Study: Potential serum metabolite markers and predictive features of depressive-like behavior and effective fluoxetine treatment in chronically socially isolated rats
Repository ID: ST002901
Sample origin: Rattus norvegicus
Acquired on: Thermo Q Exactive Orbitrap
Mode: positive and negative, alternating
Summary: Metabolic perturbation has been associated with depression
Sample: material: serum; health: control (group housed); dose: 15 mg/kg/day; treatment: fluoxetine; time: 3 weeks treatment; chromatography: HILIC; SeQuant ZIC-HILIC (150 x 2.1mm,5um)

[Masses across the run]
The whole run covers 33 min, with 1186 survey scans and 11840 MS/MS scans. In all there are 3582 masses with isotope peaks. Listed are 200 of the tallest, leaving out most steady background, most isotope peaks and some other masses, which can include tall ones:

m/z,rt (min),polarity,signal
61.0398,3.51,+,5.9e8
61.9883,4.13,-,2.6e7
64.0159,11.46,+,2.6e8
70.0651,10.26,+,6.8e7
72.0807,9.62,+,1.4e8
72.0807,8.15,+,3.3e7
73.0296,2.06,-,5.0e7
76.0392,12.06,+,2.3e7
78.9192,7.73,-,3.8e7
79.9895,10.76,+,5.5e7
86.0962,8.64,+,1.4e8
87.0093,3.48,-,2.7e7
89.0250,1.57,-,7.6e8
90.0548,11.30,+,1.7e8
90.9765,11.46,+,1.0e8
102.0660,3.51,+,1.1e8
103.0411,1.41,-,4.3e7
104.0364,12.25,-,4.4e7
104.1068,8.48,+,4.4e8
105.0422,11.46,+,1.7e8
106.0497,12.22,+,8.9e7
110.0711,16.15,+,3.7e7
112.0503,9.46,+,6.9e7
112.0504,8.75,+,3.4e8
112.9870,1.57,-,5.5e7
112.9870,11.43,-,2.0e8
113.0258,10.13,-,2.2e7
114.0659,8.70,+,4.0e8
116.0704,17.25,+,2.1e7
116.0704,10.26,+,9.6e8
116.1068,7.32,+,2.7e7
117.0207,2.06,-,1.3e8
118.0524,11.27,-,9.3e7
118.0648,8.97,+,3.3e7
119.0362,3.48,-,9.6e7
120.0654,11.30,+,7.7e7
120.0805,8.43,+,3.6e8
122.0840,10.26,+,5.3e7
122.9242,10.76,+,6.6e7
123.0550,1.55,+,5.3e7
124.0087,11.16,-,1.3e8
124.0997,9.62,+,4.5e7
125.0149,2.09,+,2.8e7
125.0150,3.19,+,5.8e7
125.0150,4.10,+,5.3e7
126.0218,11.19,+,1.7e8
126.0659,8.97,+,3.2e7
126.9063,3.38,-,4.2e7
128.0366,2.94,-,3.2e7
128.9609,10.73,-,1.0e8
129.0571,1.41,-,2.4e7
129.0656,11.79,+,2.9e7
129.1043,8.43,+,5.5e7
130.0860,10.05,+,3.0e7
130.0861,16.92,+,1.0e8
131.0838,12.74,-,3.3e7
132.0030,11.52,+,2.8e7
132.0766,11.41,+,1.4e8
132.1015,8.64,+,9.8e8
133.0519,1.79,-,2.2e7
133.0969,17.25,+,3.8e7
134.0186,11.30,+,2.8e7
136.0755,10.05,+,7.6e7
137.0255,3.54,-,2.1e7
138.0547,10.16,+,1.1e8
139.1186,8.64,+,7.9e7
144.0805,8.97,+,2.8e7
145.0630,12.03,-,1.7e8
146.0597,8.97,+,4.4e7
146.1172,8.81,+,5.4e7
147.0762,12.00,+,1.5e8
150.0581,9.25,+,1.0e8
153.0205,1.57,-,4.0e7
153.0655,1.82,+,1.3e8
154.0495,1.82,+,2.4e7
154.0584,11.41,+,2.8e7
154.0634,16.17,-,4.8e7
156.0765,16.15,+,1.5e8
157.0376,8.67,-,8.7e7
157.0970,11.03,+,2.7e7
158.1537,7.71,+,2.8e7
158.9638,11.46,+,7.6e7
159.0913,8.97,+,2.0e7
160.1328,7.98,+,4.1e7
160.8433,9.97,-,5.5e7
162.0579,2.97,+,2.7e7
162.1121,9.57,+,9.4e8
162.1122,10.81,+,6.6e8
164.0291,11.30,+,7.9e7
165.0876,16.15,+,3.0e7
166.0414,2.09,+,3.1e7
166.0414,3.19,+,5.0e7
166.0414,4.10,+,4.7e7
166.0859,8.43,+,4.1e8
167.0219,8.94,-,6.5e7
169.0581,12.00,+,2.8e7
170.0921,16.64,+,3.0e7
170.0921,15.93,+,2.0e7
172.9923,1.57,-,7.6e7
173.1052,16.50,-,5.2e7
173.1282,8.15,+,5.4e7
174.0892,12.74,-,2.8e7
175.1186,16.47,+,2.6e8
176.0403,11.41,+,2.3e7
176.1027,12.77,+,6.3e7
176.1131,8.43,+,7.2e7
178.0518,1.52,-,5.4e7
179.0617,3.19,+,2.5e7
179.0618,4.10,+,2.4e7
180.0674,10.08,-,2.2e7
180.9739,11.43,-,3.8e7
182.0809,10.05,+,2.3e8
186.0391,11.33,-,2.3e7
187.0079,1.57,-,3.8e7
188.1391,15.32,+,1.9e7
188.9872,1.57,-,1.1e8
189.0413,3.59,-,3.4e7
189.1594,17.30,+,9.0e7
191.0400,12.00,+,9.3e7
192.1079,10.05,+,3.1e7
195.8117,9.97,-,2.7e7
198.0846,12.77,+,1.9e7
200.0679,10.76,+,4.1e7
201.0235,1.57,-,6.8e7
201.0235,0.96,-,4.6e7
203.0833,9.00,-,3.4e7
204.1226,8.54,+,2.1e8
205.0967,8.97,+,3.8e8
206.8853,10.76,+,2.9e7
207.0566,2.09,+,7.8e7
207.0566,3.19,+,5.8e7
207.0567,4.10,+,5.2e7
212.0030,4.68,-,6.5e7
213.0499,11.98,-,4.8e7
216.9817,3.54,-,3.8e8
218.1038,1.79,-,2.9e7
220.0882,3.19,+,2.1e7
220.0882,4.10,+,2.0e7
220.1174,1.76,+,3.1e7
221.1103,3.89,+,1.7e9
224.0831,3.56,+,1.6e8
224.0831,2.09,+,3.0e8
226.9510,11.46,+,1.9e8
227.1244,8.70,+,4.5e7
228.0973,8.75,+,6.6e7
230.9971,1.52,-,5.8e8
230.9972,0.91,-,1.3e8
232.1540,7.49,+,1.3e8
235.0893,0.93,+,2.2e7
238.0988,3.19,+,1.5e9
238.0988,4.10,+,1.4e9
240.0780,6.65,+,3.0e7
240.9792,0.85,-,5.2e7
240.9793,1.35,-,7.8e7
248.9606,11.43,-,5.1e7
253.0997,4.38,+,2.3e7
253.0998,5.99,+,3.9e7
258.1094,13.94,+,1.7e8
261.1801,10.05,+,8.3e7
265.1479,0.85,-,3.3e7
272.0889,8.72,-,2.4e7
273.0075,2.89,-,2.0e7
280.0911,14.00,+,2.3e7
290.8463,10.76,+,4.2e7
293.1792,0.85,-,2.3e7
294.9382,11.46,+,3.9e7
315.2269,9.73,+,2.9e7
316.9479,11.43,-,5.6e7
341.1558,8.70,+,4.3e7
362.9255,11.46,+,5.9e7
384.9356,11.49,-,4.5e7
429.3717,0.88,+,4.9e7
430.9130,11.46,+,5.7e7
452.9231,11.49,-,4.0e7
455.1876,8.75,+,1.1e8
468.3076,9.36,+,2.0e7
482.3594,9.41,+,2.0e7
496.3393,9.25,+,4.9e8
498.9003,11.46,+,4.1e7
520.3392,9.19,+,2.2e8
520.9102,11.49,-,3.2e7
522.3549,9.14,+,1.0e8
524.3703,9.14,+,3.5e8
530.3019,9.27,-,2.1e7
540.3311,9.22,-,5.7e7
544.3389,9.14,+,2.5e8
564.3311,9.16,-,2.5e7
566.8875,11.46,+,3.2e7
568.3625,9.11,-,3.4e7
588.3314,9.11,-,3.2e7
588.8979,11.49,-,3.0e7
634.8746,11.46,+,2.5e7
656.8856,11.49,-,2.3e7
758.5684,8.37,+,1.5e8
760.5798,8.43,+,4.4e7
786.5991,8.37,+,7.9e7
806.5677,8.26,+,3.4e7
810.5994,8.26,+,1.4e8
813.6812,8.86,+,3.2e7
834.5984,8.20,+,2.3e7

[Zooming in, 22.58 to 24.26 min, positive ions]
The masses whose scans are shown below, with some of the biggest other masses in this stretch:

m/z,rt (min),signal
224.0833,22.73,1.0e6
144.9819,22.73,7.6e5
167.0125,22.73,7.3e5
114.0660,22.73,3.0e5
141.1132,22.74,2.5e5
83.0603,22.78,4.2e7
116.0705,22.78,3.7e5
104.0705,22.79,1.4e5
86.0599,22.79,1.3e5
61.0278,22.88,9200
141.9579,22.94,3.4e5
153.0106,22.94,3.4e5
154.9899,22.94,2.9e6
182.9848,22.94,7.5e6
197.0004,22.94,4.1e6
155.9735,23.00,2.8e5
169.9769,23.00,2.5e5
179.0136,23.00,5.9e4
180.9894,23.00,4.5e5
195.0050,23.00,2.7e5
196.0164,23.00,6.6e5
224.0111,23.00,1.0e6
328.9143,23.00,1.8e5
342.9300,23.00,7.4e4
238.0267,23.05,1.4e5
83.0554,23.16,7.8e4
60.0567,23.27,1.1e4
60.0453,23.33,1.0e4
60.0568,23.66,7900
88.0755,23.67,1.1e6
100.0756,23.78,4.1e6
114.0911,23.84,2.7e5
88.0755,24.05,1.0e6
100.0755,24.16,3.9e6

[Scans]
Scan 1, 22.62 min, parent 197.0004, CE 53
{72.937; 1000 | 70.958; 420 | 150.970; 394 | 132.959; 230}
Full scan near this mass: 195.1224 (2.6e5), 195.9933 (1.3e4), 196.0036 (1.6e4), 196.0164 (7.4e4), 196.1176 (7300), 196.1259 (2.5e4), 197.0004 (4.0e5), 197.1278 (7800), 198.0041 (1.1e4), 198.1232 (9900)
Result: Likely inorganic or metal-containing ion.

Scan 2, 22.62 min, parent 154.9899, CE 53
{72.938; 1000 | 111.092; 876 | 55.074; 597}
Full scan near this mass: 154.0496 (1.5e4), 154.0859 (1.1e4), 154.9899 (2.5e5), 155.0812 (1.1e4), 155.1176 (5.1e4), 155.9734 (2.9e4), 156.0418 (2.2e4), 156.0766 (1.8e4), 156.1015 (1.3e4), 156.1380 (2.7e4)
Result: Likely inorganic or metal-containing ion. A better scan would help confirm this.

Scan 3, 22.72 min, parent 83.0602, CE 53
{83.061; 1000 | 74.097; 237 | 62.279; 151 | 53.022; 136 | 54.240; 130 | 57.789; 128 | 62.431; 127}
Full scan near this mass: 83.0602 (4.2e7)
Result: Best ion formula, uncertain: C4H7N2+. A better scan would help confirm this.

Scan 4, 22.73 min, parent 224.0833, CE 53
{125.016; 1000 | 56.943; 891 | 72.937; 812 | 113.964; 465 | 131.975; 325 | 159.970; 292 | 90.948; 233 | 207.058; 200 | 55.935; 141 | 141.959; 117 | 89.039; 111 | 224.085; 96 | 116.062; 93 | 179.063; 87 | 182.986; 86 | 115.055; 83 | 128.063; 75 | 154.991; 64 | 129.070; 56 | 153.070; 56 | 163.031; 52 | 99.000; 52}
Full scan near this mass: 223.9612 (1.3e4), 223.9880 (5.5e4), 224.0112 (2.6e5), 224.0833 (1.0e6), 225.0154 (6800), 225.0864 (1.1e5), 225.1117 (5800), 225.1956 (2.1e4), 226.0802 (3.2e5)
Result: Composition C12H15ClNO+; not identified further. Much of the strong signal is not assigned to this ion.

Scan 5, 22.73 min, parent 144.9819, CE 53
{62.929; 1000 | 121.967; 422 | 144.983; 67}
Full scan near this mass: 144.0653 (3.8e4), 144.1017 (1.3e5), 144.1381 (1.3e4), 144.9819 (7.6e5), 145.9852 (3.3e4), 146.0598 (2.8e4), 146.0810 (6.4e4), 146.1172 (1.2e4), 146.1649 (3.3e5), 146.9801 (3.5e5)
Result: Likely inorganic or metal-containing ion.

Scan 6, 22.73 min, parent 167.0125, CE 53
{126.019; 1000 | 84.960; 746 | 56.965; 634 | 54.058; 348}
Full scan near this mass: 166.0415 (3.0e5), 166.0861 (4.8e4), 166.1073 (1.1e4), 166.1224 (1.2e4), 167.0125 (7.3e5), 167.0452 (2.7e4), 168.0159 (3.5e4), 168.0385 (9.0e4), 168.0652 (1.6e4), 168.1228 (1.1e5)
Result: Likely inorganic or metal-containing ion. A better scan would help confirm this.

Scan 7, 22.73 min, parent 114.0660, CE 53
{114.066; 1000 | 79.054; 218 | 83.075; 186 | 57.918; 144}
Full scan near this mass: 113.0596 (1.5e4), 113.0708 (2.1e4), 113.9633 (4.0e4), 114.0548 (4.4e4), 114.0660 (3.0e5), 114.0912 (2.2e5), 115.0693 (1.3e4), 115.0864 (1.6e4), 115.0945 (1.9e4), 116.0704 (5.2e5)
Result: Best ion formula, uncertain: C4H8N3O+. A better scan would help confirm this. The spectrum may be mixed.

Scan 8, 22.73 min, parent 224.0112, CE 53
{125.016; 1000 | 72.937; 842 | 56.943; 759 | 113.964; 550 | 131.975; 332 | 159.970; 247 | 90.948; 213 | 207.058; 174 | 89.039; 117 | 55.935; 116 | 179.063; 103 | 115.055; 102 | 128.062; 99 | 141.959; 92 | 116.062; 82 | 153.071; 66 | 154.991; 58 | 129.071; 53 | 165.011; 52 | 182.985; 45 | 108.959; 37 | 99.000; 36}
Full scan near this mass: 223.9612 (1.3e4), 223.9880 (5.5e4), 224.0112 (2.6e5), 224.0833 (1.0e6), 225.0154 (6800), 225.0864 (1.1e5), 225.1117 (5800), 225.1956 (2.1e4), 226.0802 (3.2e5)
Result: No confident formula. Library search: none. The spectrum may be mixed.

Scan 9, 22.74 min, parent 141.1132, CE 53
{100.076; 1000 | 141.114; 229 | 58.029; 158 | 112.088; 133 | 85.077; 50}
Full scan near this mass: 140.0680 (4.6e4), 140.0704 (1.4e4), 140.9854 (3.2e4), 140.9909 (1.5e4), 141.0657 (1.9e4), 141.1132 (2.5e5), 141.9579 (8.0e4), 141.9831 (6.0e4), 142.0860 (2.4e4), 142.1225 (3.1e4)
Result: Best ion formula, uncertain: C6H13N4+. Much of the strong signal is not assigned to this ion.

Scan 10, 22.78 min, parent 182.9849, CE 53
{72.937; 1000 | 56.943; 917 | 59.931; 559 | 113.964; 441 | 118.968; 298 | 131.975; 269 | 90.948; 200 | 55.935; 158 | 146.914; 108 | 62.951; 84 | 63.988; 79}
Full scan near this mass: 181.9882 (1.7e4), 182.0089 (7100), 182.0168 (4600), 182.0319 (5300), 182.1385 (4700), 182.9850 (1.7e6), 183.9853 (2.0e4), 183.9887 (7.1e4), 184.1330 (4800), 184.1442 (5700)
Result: Likely inorganic or metal-containing ion.

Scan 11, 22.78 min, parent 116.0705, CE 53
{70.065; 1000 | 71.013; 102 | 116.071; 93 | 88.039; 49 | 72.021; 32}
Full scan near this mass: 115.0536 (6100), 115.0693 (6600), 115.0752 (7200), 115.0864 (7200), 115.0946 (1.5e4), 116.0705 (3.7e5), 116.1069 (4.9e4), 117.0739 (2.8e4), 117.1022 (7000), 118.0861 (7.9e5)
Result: [M+H]+ of C5H9NO2; best candidate, uncertain: Proline, O=C(O)C1CCCN1.
Annotated peaks: 70.065 C4H8N+ (loss of CH2O2); 71.013 C3H3O2+ (loss of C2H7N); 88.039 C3H6NO2+ (loss of C2H4); 116.071 C5H10NO2+ precursor
Possible structures for C5H9NO2 [M+H]+ (probability): Proline, O=C(O)C1CCCN1 59%; not listed 41%

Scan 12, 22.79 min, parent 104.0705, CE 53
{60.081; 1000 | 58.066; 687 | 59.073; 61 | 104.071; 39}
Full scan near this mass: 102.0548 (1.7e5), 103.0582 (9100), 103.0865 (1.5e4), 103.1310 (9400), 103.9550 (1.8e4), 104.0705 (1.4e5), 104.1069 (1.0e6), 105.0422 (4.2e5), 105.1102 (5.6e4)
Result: Ion C4H10NO2+, likely [M+H]+ of C4H9NO2; structure open. The spectrum may be mixed.
Annotated peaks: 58.066 C3H8N+ (loss of CH2O2); 60.081 C3H10N+ (loss of CO2); 104.071 C4H10NO2+ precursor

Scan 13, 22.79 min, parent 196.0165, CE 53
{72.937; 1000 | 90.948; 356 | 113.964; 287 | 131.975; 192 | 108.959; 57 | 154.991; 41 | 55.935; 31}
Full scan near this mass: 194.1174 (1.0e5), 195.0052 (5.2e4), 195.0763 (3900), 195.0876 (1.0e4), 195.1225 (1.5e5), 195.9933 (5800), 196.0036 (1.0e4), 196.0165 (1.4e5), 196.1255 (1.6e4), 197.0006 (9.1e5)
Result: Likely inorganic or metal-containing ion.

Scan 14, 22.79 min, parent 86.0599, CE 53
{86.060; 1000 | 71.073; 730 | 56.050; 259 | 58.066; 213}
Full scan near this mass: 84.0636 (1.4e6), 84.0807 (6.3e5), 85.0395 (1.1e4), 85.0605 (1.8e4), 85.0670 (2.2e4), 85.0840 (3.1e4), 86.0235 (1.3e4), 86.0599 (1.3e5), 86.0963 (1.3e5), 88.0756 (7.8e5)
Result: Ion C4H8NO+, likely [M+H]+ of C4H7NO; structure open. The spectrum may be mixed.

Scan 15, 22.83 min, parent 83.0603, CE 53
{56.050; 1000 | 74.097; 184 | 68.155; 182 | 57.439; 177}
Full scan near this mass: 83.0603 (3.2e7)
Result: Ion C4H7N2+, likely [M+H]+ of C4H6N2; structure open.
Annotated peaks: 56.050 C3H6N+ (loss of HCN)
Possible structures for C4H6N2 [M+H]+ (probability): Fomepizole, Cc1cn[nH]c1 21%; 4-methylimidazole, Cc1cnc[nH]1 7%; not listed 72%

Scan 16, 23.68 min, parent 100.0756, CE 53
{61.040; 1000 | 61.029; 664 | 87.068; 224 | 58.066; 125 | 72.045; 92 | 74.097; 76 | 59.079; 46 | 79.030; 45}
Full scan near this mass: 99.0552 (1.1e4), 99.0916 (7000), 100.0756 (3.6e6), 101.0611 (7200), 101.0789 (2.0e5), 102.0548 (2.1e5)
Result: Best ion formula, uncertain: C5H10NO+. A better scan would help confirm this. Much of the strong signal is not assigned to this ion.

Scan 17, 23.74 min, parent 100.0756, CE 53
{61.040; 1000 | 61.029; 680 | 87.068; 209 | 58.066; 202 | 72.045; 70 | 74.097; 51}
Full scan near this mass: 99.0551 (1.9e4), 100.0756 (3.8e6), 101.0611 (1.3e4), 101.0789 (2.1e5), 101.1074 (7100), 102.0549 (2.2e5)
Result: Composition C5H10NO+; not identified further. Much of the strong signal is not assigned to this ion.

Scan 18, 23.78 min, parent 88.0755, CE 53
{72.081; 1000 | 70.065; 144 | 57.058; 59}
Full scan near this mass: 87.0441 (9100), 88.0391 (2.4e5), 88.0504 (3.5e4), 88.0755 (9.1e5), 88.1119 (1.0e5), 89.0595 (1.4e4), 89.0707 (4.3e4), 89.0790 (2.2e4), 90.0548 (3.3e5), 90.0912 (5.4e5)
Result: Ion C4H10NO+, likely [M+H]+ of C4H9NO; structure open.

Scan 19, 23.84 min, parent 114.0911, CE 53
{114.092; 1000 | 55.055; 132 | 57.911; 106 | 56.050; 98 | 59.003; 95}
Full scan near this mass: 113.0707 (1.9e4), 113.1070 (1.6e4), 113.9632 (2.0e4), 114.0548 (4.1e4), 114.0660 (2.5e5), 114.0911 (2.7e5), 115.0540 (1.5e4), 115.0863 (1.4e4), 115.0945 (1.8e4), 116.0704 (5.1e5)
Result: Composition C6H12NO+; not identified further.
Annotated peaks: 55.055 C4H7+ (loss of C2H5NO); 56.050 C3H6N+ (loss of C3H6O); 114.092 C6H12NO+ precursor

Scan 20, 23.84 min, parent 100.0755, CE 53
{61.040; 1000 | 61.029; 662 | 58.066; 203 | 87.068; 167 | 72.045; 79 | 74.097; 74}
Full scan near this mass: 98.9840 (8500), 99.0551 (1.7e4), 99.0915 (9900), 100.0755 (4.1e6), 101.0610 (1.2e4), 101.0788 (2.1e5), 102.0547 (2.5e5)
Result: Composition C5H10NO+; not identified further. A better scan would help confirm this. Much of the strong signal is not assigned to this ion.

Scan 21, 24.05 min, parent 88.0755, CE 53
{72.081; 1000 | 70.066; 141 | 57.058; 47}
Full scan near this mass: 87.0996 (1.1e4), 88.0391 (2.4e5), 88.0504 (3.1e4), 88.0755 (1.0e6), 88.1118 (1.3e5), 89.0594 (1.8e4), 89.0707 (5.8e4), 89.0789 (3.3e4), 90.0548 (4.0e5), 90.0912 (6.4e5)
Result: Ion C4H10NO+, likely [M+H]+ of C4H9NO; structure open.

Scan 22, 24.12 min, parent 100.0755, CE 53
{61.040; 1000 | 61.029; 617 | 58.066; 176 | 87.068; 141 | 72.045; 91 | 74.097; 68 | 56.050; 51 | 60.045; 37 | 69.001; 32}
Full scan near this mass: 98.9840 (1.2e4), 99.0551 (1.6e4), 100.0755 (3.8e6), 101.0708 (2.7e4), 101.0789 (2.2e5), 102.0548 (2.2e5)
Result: Composition C5H10NO+; not identified further. Much of the strong signal is not assigned to this ion.

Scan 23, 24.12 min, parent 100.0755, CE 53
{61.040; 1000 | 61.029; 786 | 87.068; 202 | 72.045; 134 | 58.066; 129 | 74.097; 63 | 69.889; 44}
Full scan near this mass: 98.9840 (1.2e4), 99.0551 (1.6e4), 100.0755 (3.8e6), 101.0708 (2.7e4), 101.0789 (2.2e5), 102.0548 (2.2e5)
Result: Best ion formula, uncertain: C5H10NO+. A better scan would help confirm this. Much of the strong signal is not assigned to this ion.

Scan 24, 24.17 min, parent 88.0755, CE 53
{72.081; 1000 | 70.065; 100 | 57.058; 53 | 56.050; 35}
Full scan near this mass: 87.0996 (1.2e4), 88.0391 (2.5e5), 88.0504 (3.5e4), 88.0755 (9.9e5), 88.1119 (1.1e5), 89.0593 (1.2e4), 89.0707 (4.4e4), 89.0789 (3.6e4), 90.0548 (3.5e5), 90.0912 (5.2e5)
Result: Composition C4H10NO+; not identified further.

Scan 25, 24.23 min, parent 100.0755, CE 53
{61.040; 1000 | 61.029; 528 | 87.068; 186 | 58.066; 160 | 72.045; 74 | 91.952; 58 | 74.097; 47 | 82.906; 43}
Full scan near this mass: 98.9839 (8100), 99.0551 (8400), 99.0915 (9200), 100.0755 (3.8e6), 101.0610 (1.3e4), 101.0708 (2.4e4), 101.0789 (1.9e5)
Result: Best ion formula, uncertain: C5H10NO+. A better scan would help confirm this. Much of the strong signal is not assigned to this ion.

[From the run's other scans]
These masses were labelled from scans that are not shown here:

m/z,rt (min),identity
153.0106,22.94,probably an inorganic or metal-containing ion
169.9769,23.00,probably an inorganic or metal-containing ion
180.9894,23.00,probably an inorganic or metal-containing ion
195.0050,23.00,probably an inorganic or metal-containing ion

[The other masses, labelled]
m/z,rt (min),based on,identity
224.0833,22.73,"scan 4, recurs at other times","probably C12H15ClNO+ (the spectrum may be mixed) (perhaps background, or a peak's tail)"
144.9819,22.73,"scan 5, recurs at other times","probably an inorganic or metal-containing ion (perhaps background, or a peak's tail)"
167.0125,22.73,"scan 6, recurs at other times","probably an inorganic or metal-containing ion (perhaps background, or a peak's tail)"
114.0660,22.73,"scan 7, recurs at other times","tentatively C4H8N3O+ (the spectrum may be mixed) (perhaps background, or a peak's tail)"
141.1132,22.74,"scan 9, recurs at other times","tentatively C6H13N4+ (the spectrum may be mixed) (perhaps background, or a peak's tail)"
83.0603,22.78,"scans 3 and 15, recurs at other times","probably C4H6N2 [M+H]+ (perhaps background, or a peak's tail)"
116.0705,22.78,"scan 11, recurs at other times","tentatively Proline, C5H9NO2 [M+H]+ (perhaps background, or a peak's tail)"
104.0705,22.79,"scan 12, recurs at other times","probably C4H9NO2 [M+H]+ (the spectrum may be mixed) (perhaps background, or a peak's tail)"
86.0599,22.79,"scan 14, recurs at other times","probably C4H7NO [M+H]+ (the spectrum may be mixed) (perhaps background, or a peak's tail)"
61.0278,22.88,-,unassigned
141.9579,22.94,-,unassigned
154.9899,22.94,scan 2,probably an inorganic or metal-containing ion
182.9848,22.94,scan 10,probably an inorganic or metal-containing ion
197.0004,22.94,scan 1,probably an inorganic or metal-containing ion
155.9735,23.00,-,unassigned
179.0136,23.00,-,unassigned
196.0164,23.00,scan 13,probably an inorganic or metal-containing ion
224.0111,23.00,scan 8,unassigned
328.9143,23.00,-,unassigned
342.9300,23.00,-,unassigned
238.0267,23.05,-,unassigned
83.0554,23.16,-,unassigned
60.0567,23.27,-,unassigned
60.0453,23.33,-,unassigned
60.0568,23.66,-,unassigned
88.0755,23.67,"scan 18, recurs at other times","probably C4H9NO [M+H]+ (perhaps background, or a peak's tail)"
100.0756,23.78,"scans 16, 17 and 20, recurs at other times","tentatively C5H10NO+ (the spectrum may be mixed) (perhaps background, or a peak's tail)"
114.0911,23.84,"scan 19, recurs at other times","C6H12NO+ (perhaps background, or a peak's tail)"
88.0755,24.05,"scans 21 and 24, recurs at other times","probably C4H9NO [M+H]+ (perhaps background, or a peak's tail)"
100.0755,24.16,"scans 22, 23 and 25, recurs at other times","probably C5H10NO+ (the spectrum may be mixed) (perhaps background, or a peak's tail)"